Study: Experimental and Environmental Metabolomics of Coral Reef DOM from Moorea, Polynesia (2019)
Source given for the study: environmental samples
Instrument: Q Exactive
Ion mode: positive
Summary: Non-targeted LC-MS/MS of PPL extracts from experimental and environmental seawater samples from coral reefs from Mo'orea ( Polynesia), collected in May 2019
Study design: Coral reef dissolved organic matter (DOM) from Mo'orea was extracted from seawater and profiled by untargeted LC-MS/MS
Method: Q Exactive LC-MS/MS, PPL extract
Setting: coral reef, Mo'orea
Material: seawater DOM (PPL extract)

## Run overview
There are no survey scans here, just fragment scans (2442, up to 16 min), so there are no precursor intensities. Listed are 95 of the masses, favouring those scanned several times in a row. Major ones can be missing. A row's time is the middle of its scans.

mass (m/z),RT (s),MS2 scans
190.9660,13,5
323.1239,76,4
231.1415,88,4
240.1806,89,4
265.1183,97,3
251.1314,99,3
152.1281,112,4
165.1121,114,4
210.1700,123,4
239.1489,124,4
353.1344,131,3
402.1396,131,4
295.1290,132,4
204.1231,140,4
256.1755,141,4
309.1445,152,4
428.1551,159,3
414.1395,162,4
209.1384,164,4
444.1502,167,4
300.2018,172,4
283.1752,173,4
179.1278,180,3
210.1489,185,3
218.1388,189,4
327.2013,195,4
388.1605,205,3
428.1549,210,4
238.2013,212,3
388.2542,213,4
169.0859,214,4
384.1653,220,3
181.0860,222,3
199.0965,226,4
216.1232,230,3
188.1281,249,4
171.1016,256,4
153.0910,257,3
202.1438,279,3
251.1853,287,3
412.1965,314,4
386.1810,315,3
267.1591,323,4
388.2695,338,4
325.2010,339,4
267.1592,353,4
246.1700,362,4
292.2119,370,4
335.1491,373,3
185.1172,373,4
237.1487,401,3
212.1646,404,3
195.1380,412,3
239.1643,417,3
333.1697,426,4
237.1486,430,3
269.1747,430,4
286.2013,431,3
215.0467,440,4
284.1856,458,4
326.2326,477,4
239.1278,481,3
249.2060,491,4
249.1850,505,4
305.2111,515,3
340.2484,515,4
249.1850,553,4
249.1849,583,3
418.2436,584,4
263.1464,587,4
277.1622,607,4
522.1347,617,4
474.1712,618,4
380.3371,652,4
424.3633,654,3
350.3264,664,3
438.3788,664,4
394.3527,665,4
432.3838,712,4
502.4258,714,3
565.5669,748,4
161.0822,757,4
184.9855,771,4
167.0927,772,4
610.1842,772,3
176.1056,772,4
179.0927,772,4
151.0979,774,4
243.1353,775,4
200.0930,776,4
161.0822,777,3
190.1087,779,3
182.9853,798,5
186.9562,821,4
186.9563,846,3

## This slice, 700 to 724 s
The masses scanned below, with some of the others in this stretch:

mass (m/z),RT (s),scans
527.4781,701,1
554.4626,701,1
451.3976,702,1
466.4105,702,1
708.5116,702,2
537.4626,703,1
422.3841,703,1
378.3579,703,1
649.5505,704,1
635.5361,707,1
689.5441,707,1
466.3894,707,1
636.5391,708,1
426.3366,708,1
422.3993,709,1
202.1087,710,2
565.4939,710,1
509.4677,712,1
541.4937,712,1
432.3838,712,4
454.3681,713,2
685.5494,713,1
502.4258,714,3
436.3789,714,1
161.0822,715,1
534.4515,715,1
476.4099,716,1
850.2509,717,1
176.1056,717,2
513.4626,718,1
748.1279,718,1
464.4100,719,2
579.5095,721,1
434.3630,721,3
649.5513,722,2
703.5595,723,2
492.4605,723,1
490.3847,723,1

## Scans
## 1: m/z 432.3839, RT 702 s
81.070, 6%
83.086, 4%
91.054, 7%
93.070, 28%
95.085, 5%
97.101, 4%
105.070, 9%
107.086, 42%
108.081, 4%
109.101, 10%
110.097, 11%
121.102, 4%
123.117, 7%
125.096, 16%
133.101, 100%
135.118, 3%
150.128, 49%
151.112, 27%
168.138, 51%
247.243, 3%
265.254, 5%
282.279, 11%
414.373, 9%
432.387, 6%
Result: Ion formula C28H50NO2+; adduct and structure open.
Fragment ions: m/z 81.070 C6H9+ | m/z 83.086 C6H11+ | m/z 91.054 C7H7+ | m/z 93.070 C7H9+ | m/z 95.085 C7H11+ | m/z 105.070 C8H9+ | m/z 107.086 C8H11+ | m/z 108.081 C7H10N+ | m/z 109.101 C8H13+ | m/z 110.097 C7H12N+ | m/z 123.117 C9H15+ | m/z 125.096 C8H13O+ | m/z 133.101 C10H13+ | m/z 150.128 C10H16N+ | m/z 151.112 C10H15O+ | m/z 168.138 C10H18NO+ | m/z 282.279 C18H36NO+ loss of C10H14O | m/z 414.373 C28H48NO+ loss of H2O | m/z 432.387 precursor

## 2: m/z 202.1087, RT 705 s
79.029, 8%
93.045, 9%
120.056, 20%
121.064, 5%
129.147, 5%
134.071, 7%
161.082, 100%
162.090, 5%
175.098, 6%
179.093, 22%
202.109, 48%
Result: Ion formula C10H12N5+; adduct and structure open.
Fragment ions: m/z 79.029 C4H3N2+ loss of C6H9N3 | m/z 93.045 C5H5N2+ loss of C5H7N3 | m/z 120.056 C6H6N3+ loss of C4H6N2 | m/z 134.071 C7H8N3+ loss of C3H4N2 | m/z 161.082 C8H9N4+ loss of C2H3N | m/z 175.098 C9H11N4+ loss of HCN | m/z 202.109 precursor

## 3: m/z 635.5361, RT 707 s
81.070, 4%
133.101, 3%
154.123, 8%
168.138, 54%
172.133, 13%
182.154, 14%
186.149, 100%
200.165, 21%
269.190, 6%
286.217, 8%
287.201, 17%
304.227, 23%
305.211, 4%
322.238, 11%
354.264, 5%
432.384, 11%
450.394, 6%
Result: Formula candidates: C38H71N2O5+, score 0.75. If C38H71N2O5+: assigned product ions: 450.394 C28H52NO3+, 432.384 C28H50NO2+, 354.264 C20H36NO4+, 322.238 C19H32NO3+, 305.211 C19H29O3+, 304.227 C19H30NO2+, 287.201 C19H27O2+, 286.217 C19H28NO+, 269.190 C19H25O+, 200.165 C11H22NO2+, 186.149 C10H20NO2+, 182.154 C11H20NO+, 172.133 C9H18NO2+, 168.138 C10H18NO+, 154.123 C9H16NO+. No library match.

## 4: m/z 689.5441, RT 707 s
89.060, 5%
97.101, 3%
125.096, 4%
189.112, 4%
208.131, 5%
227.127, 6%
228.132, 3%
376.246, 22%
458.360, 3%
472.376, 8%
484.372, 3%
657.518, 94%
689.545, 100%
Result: Neutral losses: CH4O to 657.518. Fragments with one fitting formula: 89.060 C4H9O2+. Formula: undetermined. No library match.

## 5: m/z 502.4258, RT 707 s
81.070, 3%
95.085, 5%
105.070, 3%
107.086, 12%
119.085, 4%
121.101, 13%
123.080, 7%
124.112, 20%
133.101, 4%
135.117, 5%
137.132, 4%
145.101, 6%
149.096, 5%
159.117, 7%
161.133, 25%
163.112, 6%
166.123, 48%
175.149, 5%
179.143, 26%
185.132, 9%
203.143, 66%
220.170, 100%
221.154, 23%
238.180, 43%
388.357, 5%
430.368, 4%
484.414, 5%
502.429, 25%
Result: Ion C32H56NO3+, likely [M+H]+ of C32H55NO3; structure open.
Fragment ions: m/z 95.085 C7H11+ | m/z 107.086 C8H11+ | m/z 121.101 C9H13+ | m/z 123.080 C8H11O+ | m/z 124.112 C8H14N+ | m/z 133.101 C10H13+ | m/z 135.117 C10H15+ | m/z 137.132 C10H17+ | m/z 145.101 C11H13+ | m/z 149.096 C10H13O+ | m/z 159.117 C12H15+ | m/z 161.133 C12H17+ | m/z 163.112 C11H15O+ | m/z 166.123 C10H16NO+ | m/z 175.149 C13H19+ | m/z 179.143 C12H19O+ | m/z 185.132 C14H17+ | m/z 203.143 C14H19O+ | m/z 220.170 C14H22NO+ | m/z 221.154 C14H21O2+ | m/z 238.180 C14H24NO2+ | m/z 388.357 C26H46NO+ loss of C6H10O2 | m/z 484.414 C32H54NO2+ loss of H2O | m/z 502.429 precursor

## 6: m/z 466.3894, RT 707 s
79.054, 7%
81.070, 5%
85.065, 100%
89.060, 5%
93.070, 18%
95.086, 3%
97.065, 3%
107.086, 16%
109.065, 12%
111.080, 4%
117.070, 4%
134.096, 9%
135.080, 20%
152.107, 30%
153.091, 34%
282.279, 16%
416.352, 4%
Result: Ion formula C28H52NO4+; adduct and structure open.
Fragment ions: m/z 79.054 C6H7+ | m/z 81.070 C6H9+ | m/z 85.065 C5H9O+ | m/z 93.070 C7H9+ | m/z 107.086 C8H11+ | m/z 109.065 C7H9O+ | m/z 111.080 C7H11O+ | m/z 117.070 C9H9+ | m/z 134.096 C9H12N+ | m/z 135.080 C9H11O+ | m/z 152.107 C9H14NO+ | m/z 153.091 C9H13O2+ | m/z 282.279 C18H36NO+ loss of C10H16O3 | m/z 416.352 C27H46NO2+

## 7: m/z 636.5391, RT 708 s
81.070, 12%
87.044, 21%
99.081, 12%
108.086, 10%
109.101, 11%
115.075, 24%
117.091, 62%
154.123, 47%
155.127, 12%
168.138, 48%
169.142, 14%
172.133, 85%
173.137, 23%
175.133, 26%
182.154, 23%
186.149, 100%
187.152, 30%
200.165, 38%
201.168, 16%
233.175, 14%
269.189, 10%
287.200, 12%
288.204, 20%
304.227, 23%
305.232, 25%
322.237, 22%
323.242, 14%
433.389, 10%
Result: Fragments with one fitting formula: 172.133 C9H18NO2+, 168.138 C10H18NO+, 154.123 C9H16NO+, 117.091 C6H13O2+, 115.075 C6H11O2+, 109.101 C8H13+, 99.081 C6H11O+, 87.044 C4H7O2+, 81.070 C6H9+. Formula candidates: C35H74NO8+, score 0.13. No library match.

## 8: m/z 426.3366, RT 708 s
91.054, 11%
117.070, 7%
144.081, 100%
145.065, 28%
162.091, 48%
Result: Ion formula C28H44NO2+; adduct and structure open.
Fragment ions: m/z 91.054 C7H7+ | m/z 117.070 C9H9+ | m/z 144.081 C10H10N+ | m/z 145.065 C10H9O+ | m/z 162.091 C10H12NO+

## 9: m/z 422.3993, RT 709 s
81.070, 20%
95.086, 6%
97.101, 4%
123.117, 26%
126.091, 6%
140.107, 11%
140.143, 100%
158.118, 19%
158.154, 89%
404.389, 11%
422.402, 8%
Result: Ion formula C27H52NO2+; adduct and structure open.
Fragment ions: m/z 81.070 C6H9+ | m/z 95.086 C7H11+ | m/z 123.117 C9H15+ | m/z 126.091 C7H12NO+ | m/z 140.107 C8H14NO+ | m/z 140.143 C9H18N+ | m/z 158.118 C8H16NO2+ | m/z 158.154 C9H20NO+ | m/z 404.389 C27H50NO+ loss of H2O | m/z 422.402 precursor

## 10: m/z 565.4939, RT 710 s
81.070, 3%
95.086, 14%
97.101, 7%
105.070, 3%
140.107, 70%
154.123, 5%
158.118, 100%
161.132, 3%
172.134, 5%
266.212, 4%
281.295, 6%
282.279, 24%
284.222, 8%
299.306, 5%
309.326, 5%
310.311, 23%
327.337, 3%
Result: Tentative composition C34H65N2O4+.
Fragment ions: m/z 95.086 C7H11+ | m/z 97.101 C7H13+ | m/z 140.107 C8H14NO+ | m/z 154.123 C9H16NO+ | m/z 158.118 C8H16NO2+ | m/z 172.134 C9H18NO2+ | m/z 266.212 C16H28NO2+ | m/z 281.295 C18H37N2+ | m/z 282.279 C18H36NO+ | m/z 284.222 C16H30NO3+ | m/z 299.306 C18H39N2O+ | m/z 309.326 C20H41N2+ | m/z 310.311 C20H40NO+

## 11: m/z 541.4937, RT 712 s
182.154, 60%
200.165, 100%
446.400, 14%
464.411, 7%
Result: Tentative composition C32H65N2O4+. Class: Fatty Acyls.
Fragment ions: m/z 182.154 C11H20NO+ | m/z 200.165 C11H22NO2+ | m/z 446.400 C29H52NO2+ | m/z 464.411 C29H54NO3+

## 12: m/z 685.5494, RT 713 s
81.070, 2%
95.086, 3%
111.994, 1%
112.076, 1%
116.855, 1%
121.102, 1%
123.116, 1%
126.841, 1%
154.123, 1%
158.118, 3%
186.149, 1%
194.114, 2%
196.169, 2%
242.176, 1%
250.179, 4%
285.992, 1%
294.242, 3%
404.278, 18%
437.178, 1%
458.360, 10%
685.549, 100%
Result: Fragments with one fitting formula: 158.118 C8H16NO2+, 154.123 C9H16NO+, 123.116 C9H15+, 121.102 C9H13+, 112.076 C6H10NO+, 95.086 C7H11+, 81.070 C6H9+. Formula: undetermined. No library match.

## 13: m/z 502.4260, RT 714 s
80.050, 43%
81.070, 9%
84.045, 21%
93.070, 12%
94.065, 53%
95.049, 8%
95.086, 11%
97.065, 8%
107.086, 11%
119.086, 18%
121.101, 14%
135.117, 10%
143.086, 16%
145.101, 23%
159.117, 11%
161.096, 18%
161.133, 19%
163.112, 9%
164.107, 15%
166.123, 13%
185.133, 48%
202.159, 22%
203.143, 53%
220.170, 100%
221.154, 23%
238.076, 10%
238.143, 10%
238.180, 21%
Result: Ion formula C32H56NO3+; adduct and structure open.
Fragment ions: m/z 80.050 C5H6N+ | m/z 81.070 C6H9+ | m/z 84.045 C4H6NO+ | m/z 93.070 C7H9+ | m/z 94.065 C6H8N+ | m/z 95.049 C6H7O+ | m/z 95.086 C7H11+ | m/z 97.065 C6H9O+ | m/z 107.086 C8H11+ | m/z 119.086 C9H11+ | m/z 121.101 C9H13+ | m/z 135.117 C10H15+ | m/z 143.086 C11H11+ | m/z 145.101 C11H13+ | m/z 159.117 C12H15+ | m/z 161.096 C11H13O+ | m/z 161.133 C12H17+ | m/z 163.112 C11H15O+ | m/z 164.107 C10H14NO+ | m/z 166.123 C10H16NO+ | m/z 185.133 C14H17+ | m/z 202.159 C14H20N+ | m/z 203.143 C14H19O+ | m/z 220.170 C14H22NO+ | m/z 221.154 C14H21O2+ | m/z 238.143 C13H20NO3+ | m/z 238.180 C14H24NO2+

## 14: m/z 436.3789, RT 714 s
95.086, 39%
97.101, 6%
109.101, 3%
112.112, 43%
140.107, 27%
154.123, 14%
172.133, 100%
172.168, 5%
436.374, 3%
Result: Ion C27H50NO3+, likely [M+H]+ of C27H49NO3; structure open.
Fragment ions: m/z 95.086 C7H11+ | m/z 97.101 C7H13+ | m/z 112.112 C7H14N+ | m/z 140.107 C8H14NO+ | m/z 154.123 C9H16NO+ | m/z 172.133 C9H18NO2+ | m/z 436.374 precursor

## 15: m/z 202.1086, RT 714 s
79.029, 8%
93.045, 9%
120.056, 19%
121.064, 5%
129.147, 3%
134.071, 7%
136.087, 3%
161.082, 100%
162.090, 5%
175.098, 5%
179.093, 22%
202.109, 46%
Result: Ion formula C10H12N5+; adduct and structure open.
Fragment ions: m/z 79.029 C4H3N2+ loss of C6H9N3 | m/z 93.045 C5H5N2+ loss of C5H7N3 | m/z 120.056 C6H6N3+ loss of C4H6N2 | m/z 134.071 C7H8N3+ loss of C3H4N2 | m/z 161.082 C8H9N4+ loss of C2H3N | m/z 175.098 C9H11N4+ loss of HCN | m/z 202.109 precursor

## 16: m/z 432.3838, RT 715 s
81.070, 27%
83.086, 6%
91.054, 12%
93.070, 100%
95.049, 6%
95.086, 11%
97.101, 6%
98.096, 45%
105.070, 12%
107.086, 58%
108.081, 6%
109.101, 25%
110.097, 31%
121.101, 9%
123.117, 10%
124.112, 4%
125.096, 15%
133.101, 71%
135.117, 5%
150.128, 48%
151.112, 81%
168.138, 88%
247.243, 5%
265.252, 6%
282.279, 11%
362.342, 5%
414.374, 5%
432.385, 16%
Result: Ion formula C28H50NO2+; adduct and structure open.
Fragment ions: m/z 81.070 C6H9+ | m/z 83.086 C6H11+ | m/z 91.054 C7H7+ | m/z 93.070 C7H9+ | m/z 95.049 C6H7O+ | m/z 95.086 C7H11+ | m/z 97.101 C7H13+ | m/z 98.096 C6H12N+ | m/z 105.070 C8H9+ | m/z 107.086 C8H11+ | m/z 108.081 C7H10N+ | m/z 109.101 C8H13+ | m/z 110.097 C7H12N+ | m/z 121.101 C9H13+ | m/z 123.117 C9H15+ | m/z 124.112 C8H14N+ | m/z 125.096 C8H13O+ | m/z 133.101 C10H13+ | m/z 135.117 C10H15+ | m/z 150.128 C10H16N+ | m/z 151.112 C10H15O+ | m/z 168.138 C10H18NO+ | m/z 247.243 C18H31+ loss of C10H19NO2 | m/z 265.252 C18H33O+ loss of C10H17NO | m/z 282.279 C18H36NO+ loss of C10H14O | m/z 362.342 C24H44NO+ loss of C4H6O | m/z 414.374 C28H48NO+ loss of H2O | m/z 432.385 precursor

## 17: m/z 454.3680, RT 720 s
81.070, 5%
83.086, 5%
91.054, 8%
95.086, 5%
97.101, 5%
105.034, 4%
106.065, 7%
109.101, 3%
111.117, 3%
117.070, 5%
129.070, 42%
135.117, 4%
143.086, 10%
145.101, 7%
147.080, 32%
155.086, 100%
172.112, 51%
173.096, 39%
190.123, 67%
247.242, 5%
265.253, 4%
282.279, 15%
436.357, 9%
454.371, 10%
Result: Tentative composition C30H48NO2+.
Fragment ions: m/z 81.070 C6H9+ | m/z 83.086 C6H11+ | m/z 91.054 C7H7+ | m/z 95.086 C7H11+ | m/z 97.101 C7H13+ | m/z 106.065 C7H8N+ | m/z 117.070 C9H9+ | m/z 129.070 C10H9+ | m/z 135.117 C10H15+ | m/z 143.086 C11H11+ | m/z 145.101 C11H13+ | m/z 147.080 C10H11O+ | m/z 155.086 C12H11+ | m/z 172.112 C12H14N+ | m/z 173.096 C12H13O+ | m/z 190.123 C12H16NO+ | m/z 247.242 C18H31+ | m/z 282.279 C18H36NO+ loss of C12H12O | m/z 436.357 C30H46NO+ loss of H2O | m/z 454.371 precursor

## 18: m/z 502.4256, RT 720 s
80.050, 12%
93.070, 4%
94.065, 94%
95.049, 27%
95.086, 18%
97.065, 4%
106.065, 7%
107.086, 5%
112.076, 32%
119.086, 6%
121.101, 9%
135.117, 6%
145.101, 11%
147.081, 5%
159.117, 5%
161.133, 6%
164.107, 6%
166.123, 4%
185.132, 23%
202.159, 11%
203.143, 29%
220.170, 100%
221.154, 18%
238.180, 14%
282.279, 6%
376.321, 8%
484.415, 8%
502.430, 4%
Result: Ion formula C32H56NO3+; adduct and structure open.
Fragment ions: m/z 80.050 C5H6N+ | m/z 93.070 C7H9+ | m/z 94.065 C6H8N+ | m/z 95.049 C6H7O+ | m/z 95.086 C7H11+ | m/z 97.065 C6H9O+ | m/z 106.065 C7H8N+ | m/z 107.086 C8H11+ | m/z 112.076 C6H10NO+ | m/z 119.086 C9H11+ | m/z 121.101 C9H13+ | m/z 135.117 C10H15+ | m/z 145.101 C11H13+ | m/z 147.081 C10H11O+ | m/z 159.117 C12H15+ | m/z 161.133 C12H17+ | m/z 164.107 C10H14NO+ | m/z 166.123 C10H16NO+ | m/z 185.132 C14H17+ | m/z 202.159 C14H20N+ | m/z 203.143 C14H19O+ | m/z 220.170 C14H22NO+ | m/z 221.154 C14H21O2+ | m/z 238.180 C14H24NO2+ | m/z 282.279 C18H36NO+ | m/z 376.321 C24H42NO2+ loss of C8H14O | m/z 484.415 C32H54NO2+ loss of H2O | m/z 502.430 precursor

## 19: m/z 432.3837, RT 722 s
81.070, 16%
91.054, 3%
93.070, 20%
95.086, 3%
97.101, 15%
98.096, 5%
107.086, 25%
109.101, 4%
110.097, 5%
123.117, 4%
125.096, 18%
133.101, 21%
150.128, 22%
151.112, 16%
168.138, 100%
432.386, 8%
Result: Ion formula C28H50NO2+; adduct and structure open.
Fragment ions: m/z 81.070 C6H9+ | m/z 93.070 C7H9+ | m/z 97.101 C7H13+ | m/z 98.096 C6H12N+ | m/z 107.086 C8H11+ | m/z 109.101 C8H13+ | m/z 110.097 C7H12N+ | m/z 125.096 C8H13O+ | m/z 133.101 C10H13+ | m/z 150.128 C10H16N+ | m/z 151.112 C10H15O+ | m/z 168.138 C10H18NO+ | m/z 432.386 precursor

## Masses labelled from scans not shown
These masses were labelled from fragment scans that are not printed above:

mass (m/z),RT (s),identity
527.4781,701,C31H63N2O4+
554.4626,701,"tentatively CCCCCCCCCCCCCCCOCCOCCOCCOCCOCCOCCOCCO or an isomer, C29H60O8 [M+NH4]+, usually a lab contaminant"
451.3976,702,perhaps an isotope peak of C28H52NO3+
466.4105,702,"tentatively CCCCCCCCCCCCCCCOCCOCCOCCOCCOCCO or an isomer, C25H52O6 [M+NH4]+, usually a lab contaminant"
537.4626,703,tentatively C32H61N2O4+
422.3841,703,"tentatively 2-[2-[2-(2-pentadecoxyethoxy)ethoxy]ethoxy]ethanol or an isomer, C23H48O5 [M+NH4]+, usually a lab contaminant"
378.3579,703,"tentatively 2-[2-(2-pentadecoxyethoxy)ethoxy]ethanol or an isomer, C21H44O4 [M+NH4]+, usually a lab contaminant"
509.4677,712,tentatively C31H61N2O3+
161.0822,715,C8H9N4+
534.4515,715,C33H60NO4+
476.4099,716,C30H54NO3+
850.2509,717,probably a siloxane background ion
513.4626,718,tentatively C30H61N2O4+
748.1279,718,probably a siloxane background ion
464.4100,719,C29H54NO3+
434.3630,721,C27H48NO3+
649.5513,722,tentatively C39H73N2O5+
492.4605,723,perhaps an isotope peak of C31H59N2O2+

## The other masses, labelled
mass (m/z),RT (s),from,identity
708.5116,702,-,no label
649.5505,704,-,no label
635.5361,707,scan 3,no label
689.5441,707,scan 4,no label
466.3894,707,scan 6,C28H52NO4+
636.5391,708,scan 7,no label
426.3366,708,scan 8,C28H44NO2+
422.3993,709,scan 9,C27H52NO2+
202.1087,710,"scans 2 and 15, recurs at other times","C10H12N5+ (perhaps background, or a peak's tail)"
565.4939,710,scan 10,tentatively C34H65N2O4+
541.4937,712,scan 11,tentatively C32H65N2O4+
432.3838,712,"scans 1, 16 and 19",C28H50NO2+
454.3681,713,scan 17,tentatively C30H48NO2+
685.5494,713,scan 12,no label
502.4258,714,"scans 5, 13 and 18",probably C32H55NO3 [M+H]+
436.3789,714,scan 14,probably C27H49NO3 [M+H]+
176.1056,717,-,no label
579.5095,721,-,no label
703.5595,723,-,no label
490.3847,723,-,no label